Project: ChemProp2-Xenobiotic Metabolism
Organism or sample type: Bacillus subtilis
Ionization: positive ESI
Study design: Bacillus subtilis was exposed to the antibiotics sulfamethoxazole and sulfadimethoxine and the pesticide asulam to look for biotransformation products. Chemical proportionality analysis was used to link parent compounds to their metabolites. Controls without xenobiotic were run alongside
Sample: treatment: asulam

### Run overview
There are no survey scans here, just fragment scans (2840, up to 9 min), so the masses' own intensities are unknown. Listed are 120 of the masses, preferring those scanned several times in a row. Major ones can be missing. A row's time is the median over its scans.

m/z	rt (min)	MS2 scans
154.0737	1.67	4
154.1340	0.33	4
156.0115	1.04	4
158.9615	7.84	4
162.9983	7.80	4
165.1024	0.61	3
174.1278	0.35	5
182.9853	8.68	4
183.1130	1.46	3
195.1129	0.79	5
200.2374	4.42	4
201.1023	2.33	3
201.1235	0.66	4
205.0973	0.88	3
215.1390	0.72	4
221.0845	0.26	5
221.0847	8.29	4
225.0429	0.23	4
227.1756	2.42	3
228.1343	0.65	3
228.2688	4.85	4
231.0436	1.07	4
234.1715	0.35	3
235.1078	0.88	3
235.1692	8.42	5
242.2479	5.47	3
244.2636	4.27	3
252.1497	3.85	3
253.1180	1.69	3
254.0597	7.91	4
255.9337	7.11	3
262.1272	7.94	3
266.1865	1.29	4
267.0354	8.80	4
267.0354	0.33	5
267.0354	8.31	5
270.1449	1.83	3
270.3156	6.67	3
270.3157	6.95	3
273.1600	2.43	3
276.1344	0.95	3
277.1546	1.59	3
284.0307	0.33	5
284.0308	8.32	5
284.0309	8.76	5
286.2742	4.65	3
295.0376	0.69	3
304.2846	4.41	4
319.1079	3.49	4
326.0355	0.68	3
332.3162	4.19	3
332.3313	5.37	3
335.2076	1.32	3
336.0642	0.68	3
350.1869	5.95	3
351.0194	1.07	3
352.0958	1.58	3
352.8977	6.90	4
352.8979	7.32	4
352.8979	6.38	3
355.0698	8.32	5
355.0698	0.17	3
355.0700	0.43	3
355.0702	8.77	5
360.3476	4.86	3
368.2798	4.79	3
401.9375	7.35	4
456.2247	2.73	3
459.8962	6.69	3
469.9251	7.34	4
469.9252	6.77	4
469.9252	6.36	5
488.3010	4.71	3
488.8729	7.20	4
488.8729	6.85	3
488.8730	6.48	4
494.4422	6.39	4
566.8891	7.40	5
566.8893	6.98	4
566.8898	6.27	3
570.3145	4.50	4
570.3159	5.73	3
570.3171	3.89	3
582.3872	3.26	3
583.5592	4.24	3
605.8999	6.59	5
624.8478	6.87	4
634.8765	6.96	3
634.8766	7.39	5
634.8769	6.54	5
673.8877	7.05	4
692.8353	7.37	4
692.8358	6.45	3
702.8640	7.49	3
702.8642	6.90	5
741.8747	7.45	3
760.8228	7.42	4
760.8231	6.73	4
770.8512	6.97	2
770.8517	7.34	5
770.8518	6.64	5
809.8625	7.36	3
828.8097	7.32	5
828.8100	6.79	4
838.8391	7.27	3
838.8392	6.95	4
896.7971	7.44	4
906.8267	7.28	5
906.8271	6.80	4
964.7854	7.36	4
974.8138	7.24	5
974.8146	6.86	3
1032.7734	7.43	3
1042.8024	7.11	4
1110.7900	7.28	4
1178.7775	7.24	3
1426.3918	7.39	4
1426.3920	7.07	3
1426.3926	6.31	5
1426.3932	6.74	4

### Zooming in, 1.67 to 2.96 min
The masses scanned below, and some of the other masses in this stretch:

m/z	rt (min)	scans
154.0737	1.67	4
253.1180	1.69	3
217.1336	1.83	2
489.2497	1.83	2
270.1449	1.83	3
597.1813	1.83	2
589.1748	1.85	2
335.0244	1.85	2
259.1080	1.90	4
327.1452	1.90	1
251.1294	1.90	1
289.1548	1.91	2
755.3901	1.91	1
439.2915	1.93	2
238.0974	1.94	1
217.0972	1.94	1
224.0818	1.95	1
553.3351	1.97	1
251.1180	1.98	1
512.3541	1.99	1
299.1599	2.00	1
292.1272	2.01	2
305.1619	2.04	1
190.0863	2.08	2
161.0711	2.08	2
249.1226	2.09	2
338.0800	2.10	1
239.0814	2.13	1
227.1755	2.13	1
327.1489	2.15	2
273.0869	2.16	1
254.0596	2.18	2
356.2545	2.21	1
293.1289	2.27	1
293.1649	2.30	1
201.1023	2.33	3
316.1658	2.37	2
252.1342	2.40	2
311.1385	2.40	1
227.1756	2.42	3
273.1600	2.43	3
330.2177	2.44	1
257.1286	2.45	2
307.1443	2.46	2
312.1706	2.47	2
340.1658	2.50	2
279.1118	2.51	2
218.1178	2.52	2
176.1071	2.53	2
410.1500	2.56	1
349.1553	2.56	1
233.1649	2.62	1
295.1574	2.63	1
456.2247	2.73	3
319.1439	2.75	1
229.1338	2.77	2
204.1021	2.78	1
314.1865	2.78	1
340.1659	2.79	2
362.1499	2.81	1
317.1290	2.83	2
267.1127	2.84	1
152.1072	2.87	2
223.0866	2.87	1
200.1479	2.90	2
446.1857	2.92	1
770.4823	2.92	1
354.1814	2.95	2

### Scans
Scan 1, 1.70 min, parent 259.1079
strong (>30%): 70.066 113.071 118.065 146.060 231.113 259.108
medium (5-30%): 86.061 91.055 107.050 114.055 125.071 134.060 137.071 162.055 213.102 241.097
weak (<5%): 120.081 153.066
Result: C14H15N2O3+; most likely C14H14N2O3 as [M+H]+. No structure assigned.
Candidates for C14H14N2O3 [M+H]+, with the chance of each: O=C1C(=Cc2ccccc2)NC(=O)C2(O)CCCN12, p=44%; none of these, p=56%
Peak formulas, by exact mass: 70.066 = C4H8N+; 86.061 = C4H8NO+; 91.055 = C7H7+; 107.050 = C7H7O+; 113.071 = C5H9N2O+; 114.055 = C5H8NO2+; 118.065 = C8H8N+; 125.071 = C6H9N2O+; 134.060 = C8H8NO+; 137.071 = C7H9N2O+; 146.060 = C9H8NO+; 162.055 = C9H8NO2+ loss of C5H7NO; 213.102 = C13H13N2O+ loss of CH2O2; 231.113 = C13H15N2O2+ loss of CO; 241.097 = C14H13N2O2+ loss of H2O; 259.108 = C14H15N2O3+ (precursor)

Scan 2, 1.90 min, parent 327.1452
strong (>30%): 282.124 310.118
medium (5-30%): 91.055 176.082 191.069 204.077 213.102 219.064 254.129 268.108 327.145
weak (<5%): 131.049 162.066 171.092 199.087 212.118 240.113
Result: C17H19N4O3+; most likely C17H18N4O3 as [M+H]+. No structure assigned.
Peak formulas, by exact mass: 91.055 = C7H7+; 176.082 = C9H10N3O+; 191.069 = C9H9N3O2+•; 204.077 = C10H10N3O2+; 213.102 = C13H13N2O+; 254.129 = C15H16N3O+ loss of C2H3NO2; 268.108 = C15H14N3O2+ loss of C2H5NO; 282.124 = C16H16N3O2+ loss of CH3NO; 310.118 = C17H16N3O3+ loss of NH3; 327.145 = C17H19N4O3+ (precursor)

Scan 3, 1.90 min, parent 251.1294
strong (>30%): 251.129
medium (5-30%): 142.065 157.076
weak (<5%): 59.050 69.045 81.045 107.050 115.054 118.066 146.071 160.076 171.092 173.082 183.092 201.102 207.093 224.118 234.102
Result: C15H15N4+; most likely C15H14N4 as [M+H]+. No structure assigned.
Peak formulas, by exact mass: 81.045 = C4H5N2+; 115.054 = C9H7+; 142.065 = C10H8N+; 146.071 = C8H8N3+; 157.076 = C10H9N2+ loss of C5H6N2; 171.092 = C11H11N2+ loss of C4H4N2; 173.082 = C9H9N4+ loss of C6H6; 183.092 = C12H11N2+ loss of C3H4N2; 224.118 = C14H14N3+ loss of HCN; 234.102 = C15H12N3+ loss of NH3; 251.129 = C15H15N4+ (precursor)

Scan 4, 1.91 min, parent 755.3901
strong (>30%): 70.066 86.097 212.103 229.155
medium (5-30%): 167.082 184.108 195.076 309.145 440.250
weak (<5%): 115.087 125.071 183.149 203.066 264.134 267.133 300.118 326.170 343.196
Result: Low-mass fragments fit 167.082 C8H11N2O2+, 86.097 C5H12N+. Often a marker: 86.097 (leucine or isoleucine immonium); isomers are possible. No formula scored well. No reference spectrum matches.

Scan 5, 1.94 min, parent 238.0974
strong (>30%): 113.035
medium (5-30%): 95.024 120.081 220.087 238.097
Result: C14H12N3O+; most likely C14H11N3O as [M+H]+. No structure assigned. Some main peaks are unassigned, so the spectrum may be mixed.

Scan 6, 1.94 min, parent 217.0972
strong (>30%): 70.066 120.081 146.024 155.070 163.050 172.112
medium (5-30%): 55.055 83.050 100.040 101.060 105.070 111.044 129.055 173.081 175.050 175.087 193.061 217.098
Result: Composition C12H13N2O2+; not identified further. Another ion of the same compound would help confirm this.
Peak formulas, by exact mass: 55.055 = C4H7+; 70.066 = C4H8N+; 83.050 = C5H7O+; 100.040 = C4H6NO2+; 101.060 = C5H9O2+; 105.070 = C8H9+; 111.044 = C6H7O2+; 120.081 = C8H10N+ loss of C4H3NO2; 163.050 = C8H7N2O2+ loss of C4H6; 175.050 = C9H7N2O2+ loss of C3H6; 217.098 = C12H13N2O2+ (precursor)

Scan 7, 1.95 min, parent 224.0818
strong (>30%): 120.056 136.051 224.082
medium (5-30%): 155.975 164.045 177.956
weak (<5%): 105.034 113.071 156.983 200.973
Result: Ion formula probably C13H10N3O+.
Peak formulas, by exact mass: 120.056 = C6H6N3+; 136.051 = C6H6N3O+ loss of C7H4; 224.082 = C13H10N3O+ (precursor)

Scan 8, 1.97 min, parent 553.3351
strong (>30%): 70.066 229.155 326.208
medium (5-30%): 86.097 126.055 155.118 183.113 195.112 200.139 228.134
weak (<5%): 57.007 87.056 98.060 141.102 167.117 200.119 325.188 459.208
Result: C26H45N6O7+; most likely C26H44N6O7 as [M+H]+. No structure assigned. This scan alone may not settle the call.
Peak formulas, by exact mass: 70.066 = C4H8N+; 86.097 = C5H12N+; 98.060 = C5H8NO+; 126.055 = C6H8NO2+; 155.118 = C8H15N2O+; 183.113 = C9H15N2O2+; 200.119 = C12H14N3+; 200.139 = C9H18N3O2+; 228.134 = C10H18N3O3+; 229.155 = C11H21N2O3+; 326.208 = C16H28N3O4+

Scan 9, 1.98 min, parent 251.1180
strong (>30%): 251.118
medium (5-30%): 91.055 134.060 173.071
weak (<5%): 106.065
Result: [M+H]+ of C16H14N2O, probably Arborine, Cn1c(Cc2ccccc2)nc(=O)c2ccccc21.
Candidates for C16H14N2O [M+H]+, with the chance of each: Arborine, Cn1c(Cc2ccccc2)nc(=O)c2ccccc21, p=80%; 2-benzyl-6-methyl-3H-quinazolin-4-one, Cc1ccc2nc(Cc3ccccc3)[nH]c(=O)c2c1, p=6%; 2-benzyl-8-methyl-3H-quinazolin-4-one, Cc1cccc2c(=O)[nH]c(Cc3ccccc3)nc12, p=6%; none of these, p=8%
Peak formulas, by exact mass: 91.055 = C7H7+ benzyl/tropylium; 106.065 = C7H8N+; 134.060 = C8H8NO+; 173.071 = C10H9N2O+ from *Cc1nc(=O)c2ccccc2n1C; 251.118 = C16H15N2O+ (precursor)

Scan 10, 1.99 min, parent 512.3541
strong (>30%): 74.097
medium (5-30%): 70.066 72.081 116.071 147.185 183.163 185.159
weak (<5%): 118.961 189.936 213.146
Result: Low-mass fragments fit 116.071 C5H10NO2+, 72.081 C4H10N+, 70.066 C4H8N+. No formula scored well. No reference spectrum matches.

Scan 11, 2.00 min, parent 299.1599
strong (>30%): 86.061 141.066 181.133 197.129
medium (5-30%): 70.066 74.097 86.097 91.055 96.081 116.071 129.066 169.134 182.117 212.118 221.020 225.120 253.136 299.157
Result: Precursor loses C8H13NO5 to 96.081. Low-mass fragments fit 169.134 C9H17N2O+, 129.066 C5H9N2O2+, 116.071 C5H10NO2+, 96.081 C6H10N+, 91.055 C7H7+, 86.097 C5H12N+, 86.061 C4H8NO+, 74.097 C4H12N+, 70.066 C4H8N+. Often a marker: 86.097 (leucine or isoleucine immonium); isomers are possible. No formula scored well. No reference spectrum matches.

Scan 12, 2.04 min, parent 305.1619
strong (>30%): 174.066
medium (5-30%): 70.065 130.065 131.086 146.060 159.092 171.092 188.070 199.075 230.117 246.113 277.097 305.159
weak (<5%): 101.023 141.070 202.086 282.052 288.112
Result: Low-mass fragments fit 171.092 C11H11N2+, 159.092 C10H11N2+, 131.086 C10H11+, 130.065 C9H8N+, 70.065 C4H8N+. No formula scored well. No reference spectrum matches.

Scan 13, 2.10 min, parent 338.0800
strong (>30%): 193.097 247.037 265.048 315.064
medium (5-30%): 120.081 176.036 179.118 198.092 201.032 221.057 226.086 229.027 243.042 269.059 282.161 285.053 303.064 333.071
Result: Low-mass fragments fit 120.081 C8H10N+. No formula scored well. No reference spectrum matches.

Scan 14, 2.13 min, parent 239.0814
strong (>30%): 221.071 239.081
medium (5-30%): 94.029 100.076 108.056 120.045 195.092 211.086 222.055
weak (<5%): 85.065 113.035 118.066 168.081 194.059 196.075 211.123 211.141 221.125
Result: C14H11N2O2+; most likely C14H10N2O2 as [M+H]+. No structure assigned.
Peak formulas, by exact mass: 94.029 = C5H4NO+; 113.035 = C4H5N2O2+; 118.066 = C8H8N+; 120.045 = C7H6NO+; 168.081 = C12H10N+ loss of C2HNO2; 195.092 = C13H11N2+ loss of CO2; 196.075 = C13H10NO+ loss of HNCO; 211.086 = C13H11N2O+ loss of CO; 221.071 = C14H9N2O+ loss of H2O; 222.055 = C14H8NO2+ loss of NH3; 239.081 = C14H11N2O2+ (precursor)

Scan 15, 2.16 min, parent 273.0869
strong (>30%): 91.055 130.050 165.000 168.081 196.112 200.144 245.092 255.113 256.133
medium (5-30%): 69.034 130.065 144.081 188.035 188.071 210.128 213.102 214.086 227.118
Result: Precursor loses CO to 245.092. Low-mass fragments fit 144.081 C10H10N+, 130.065 C9H8N+, 91.055 C7H7+. Often a marker: 130.065 (indole methylene), 91.055 (benzyl or tropylium); isomers are possible. No formula scored well. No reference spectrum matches.

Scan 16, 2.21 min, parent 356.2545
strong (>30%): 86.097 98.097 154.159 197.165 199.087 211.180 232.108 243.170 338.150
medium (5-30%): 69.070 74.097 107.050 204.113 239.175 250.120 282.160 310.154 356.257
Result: C18H34N3O4+; most likely C18H33N3O4 as [M+H]+. No structure assigned. This scan alone may not settle the call.
Peak formulas, by exact mass: 69.070 = C5H9+; 74.097 = C4H12N+; 86.097 = C5H12N+; 98.097 = C6H12N+; 107.050 = C7H7O+; 154.159 = C10H20N+; 197.165 = C11H21N2O+; 211.180 = C12H23N2O+; 239.175 = C13H23N2O2+; 243.170 = C12H23N2O3+; 356.257 = C18H34N3O4+ (precursor)

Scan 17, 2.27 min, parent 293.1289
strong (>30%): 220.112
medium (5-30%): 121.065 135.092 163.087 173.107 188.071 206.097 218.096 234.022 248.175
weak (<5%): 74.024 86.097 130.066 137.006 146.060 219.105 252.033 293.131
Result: [M+H]+ of C18H16N2O2, probably O=C(O)C1Cc2c([nH]c3ccccc23)C(c2ccccc2)N1.
Candidates for C18H16N2O2 [M+H]+, with the chance of each: O=C(O)C1Cc2c([nH]c3ccccc23)C(c2ccccc2)N1, p=75%; none of these, p=25%
Peak formulas, by exact mass: 121.065 = C8H9O+; 135.092 = C8H11N2+; 163.087 = C9H11N2O+; 173.107 = C11H13N2+; 188.071 = C11H10NO2+; 206.097 = C15H12N+ loss of C3H5NO2; 218.096 = C16H12N+ loss of C2H5NO2; 220.112 = C16H14N+ loss of C2H3NO2; 293.131 = C18H17N2O2+ (precursor)

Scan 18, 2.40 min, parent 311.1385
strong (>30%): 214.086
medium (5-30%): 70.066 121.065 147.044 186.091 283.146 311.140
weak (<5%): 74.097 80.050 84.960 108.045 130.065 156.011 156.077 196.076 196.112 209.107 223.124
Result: Tentative formulas, best first: C18H19N2O3+, score 0.70; C10H23N4O5S+, score 0.08. If right, neutral C18H18N2O3, [M+H]+. Under C18H19N2O3+: assigned product ions: 223.124 C15H15N2+, 214.086 C13H12NO2+, 186.091 C12H12NO+, 147.044 C9H7O2+, 121.065 C8H9O+, 70.066 C4H8N+. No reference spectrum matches.

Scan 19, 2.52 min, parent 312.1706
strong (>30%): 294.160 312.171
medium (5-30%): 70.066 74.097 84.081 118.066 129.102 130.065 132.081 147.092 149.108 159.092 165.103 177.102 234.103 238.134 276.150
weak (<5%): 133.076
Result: Composition C18H22N3O2+; not identified further.
Peak formulas, by exact mass: 70.066 = C4H8N+; 74.097 = C4H12N+; 84.081 = C5H10N+; 118.066 = C8H8N+; 129.102 = C6H13N2O+; 130.065 = C9H8N+; 132.081 = C9H10N+; 133.076 = C8H9N2+; 147.092 = C9H11N2+; 149.108 = C9H13N2+; 159.092 = C10H11N2+; 165.103 = C9H13N2O+; 177.102 = C10H13N2O+; 234.103 = C15H12N3+; 238.134 = C15H16N3+ loss of C3H6O2; 276.150 = C18H18N3+ loss of 2 H2O; 294.160 = C18H20N3O+ loss of H2O; 312.171 = C18H22N3O2+ (precursor)

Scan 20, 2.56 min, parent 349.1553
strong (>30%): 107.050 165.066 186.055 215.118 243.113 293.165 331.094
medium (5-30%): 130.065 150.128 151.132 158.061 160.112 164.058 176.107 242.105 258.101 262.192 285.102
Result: Low-mass fragments fit 160.112 C11H14N+, 150.128 C10H16N+, 130.065 C9H8N+, 107.050 C7H7O+. Often a marker: 130.065 (indole methylene); isomers are possible. Tentative formulas, best first: C21H21N2O3+, score 0.45. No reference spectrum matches.

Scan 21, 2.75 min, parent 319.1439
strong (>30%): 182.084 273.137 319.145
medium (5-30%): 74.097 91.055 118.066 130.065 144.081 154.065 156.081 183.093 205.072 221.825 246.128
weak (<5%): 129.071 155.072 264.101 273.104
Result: Composition C20H19N2O2+; not identified further.
Peak formulas, by exact mass: 91.055 = C7H7+; 118.066 = C8H8N+; 129.071 = C10H9+; 130.065 = C9H8N+; 144.081 = C10H10N+; 154.065 = C11H8N+; 156.081 = C11H10N+; 182.084 = C12H10N2+•; 183.093 = C12H11N2+; 246.128 = C18H16N+ loss of C2H3NO2; 319.145 = C20H19N2O2+ (precursor)

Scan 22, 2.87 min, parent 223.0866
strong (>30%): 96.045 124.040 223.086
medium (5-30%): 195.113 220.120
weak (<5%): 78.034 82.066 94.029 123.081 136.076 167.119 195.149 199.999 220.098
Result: Low-mass fragments fit 96.045 C5H6NO+. No formula scored well. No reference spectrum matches.

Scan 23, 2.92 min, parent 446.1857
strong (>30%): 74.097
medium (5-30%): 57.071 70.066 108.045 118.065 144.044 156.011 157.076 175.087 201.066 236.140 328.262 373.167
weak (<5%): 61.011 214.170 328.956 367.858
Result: Ion formula probably C21H28N5O4S+.
Peak formulas, by exact mass: 57.071 = C4H9+; 61.011 = C2H5S+; 70.066 = C4H8N+; 74.097 = C4H12N+; 108.045 = C6H6NO+; 118.065 = C8H8N+; 144.044 = C9H6NO+; 156.011 = C6H6NO2S+; 157.076 = C10H9N2+; 175.087 = C10H11N2O+; 236.140 = C12H18N3O2+

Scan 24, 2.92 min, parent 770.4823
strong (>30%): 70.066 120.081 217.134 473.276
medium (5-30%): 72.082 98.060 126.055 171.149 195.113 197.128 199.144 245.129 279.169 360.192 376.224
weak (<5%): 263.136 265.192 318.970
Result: C40H64N7O8+; most likely C40H63N7O8 as [M+H]+. No structure assigned.
Candidates for C40H63N7O8 [M+H]+, with the chance of each: CC(C)CC(NC(=O)C(Cc1ccccc1)NC(=O)C1CCCN1C(=O)C1CCCN1C(=O)C(NC(=O)C(NC(=O)C(N)C(C)C)C(C)C)C(C)C)C(=O)O (in silico), p=13%; CCC(C)C(NC(=O)C(Cc1ccccc1)NC(=O)C1CCCN1C(=O)C1CCCN1C(=O)C(NC(=O)C(NC(=O)C(N)C(C)C)C(C)C)C(C)C)C(=O)O (in silico), p=3%; none of these, p=84%
Peak formulas, by exact mass: 70.066 = C4H8N+; 72.082 = C4H10N+; 98.060 = C5H8NO+; 120.081 = C8H10N+; 126.055 = C6H8NO2+; 195.113 = C10H15N2O2+; 197.128 = C10H17N2O2+; 199.144 = C10H19N2O2+; 217.134 = C13H17N2O+; 245.129 = C14H17N2O2+; 263.136 = C9H19N4O5+; 279.169 = C13H21N5O2+•; 376.224 = C20H30N3O4+; 473.276 = C25H37N4O5+

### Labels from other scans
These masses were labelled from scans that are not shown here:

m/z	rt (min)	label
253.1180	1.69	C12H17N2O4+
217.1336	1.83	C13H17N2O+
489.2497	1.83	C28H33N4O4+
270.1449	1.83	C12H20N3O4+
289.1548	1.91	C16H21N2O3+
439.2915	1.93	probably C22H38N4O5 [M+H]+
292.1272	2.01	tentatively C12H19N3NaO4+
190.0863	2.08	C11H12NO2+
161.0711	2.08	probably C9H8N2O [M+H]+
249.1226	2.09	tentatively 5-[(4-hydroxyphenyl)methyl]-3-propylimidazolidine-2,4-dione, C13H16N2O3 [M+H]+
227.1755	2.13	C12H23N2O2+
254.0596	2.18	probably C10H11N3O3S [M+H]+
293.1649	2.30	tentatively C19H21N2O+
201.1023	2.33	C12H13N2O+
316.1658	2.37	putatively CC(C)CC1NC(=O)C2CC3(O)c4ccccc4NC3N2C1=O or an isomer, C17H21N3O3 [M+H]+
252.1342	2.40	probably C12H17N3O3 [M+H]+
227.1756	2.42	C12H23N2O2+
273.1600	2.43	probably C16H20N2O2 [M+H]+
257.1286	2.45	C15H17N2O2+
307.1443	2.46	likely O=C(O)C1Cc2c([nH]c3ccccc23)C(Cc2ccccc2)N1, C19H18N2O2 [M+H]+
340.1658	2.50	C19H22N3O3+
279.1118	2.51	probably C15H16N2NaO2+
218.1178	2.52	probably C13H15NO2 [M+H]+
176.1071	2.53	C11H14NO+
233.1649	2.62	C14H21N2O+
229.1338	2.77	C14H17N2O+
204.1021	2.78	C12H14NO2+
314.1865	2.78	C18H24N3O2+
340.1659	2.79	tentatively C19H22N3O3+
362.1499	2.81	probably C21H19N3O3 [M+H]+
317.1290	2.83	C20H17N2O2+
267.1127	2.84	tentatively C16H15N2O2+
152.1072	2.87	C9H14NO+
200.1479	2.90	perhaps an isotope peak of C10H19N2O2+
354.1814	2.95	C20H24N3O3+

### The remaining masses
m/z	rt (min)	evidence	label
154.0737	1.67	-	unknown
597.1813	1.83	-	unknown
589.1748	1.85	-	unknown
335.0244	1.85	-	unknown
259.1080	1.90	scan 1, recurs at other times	probably C14H14N2O3 [M+H]+ (perhaps background, or a peak's tail)
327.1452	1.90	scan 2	probably C17H18N4O3 [M+H]+
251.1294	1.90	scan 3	probably C15H14N4 [M+H]+
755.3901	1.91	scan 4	unknown
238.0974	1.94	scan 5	probably C14H11N3O [M+H]+ (the spectrum may be mixed)
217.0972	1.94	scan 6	probably C12H13N2O2+
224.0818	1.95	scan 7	tentatively C13H10N3O+
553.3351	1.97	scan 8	probably C26H44N6O7 [M+H]+
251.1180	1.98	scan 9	likely Arborine, C16H14N2O [M+H]+
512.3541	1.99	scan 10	unknown
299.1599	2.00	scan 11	unknown
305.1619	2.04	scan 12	unknown
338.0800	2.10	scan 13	unknown
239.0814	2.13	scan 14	probably C14H10N2O2 [M+H]+
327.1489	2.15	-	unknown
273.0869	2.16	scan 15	unknown
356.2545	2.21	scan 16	probably C18H33N3O4 [M+H]+
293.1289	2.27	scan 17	likely O=C(O)C1Cc2c([nH]c3ccccc23)C(c2ccccc2)N1, C18H16N2O2 [M+H]+
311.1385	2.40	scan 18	unknown
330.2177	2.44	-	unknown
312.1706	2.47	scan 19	C18H22N3O2+
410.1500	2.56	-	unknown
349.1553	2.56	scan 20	unknown
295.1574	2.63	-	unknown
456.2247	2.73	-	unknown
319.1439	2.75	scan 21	C20H19N2O2+
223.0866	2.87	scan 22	unknown
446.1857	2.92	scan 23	tentatively C21H28N5O4S+
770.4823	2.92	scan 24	probably C40H63N7O8 [M+H]+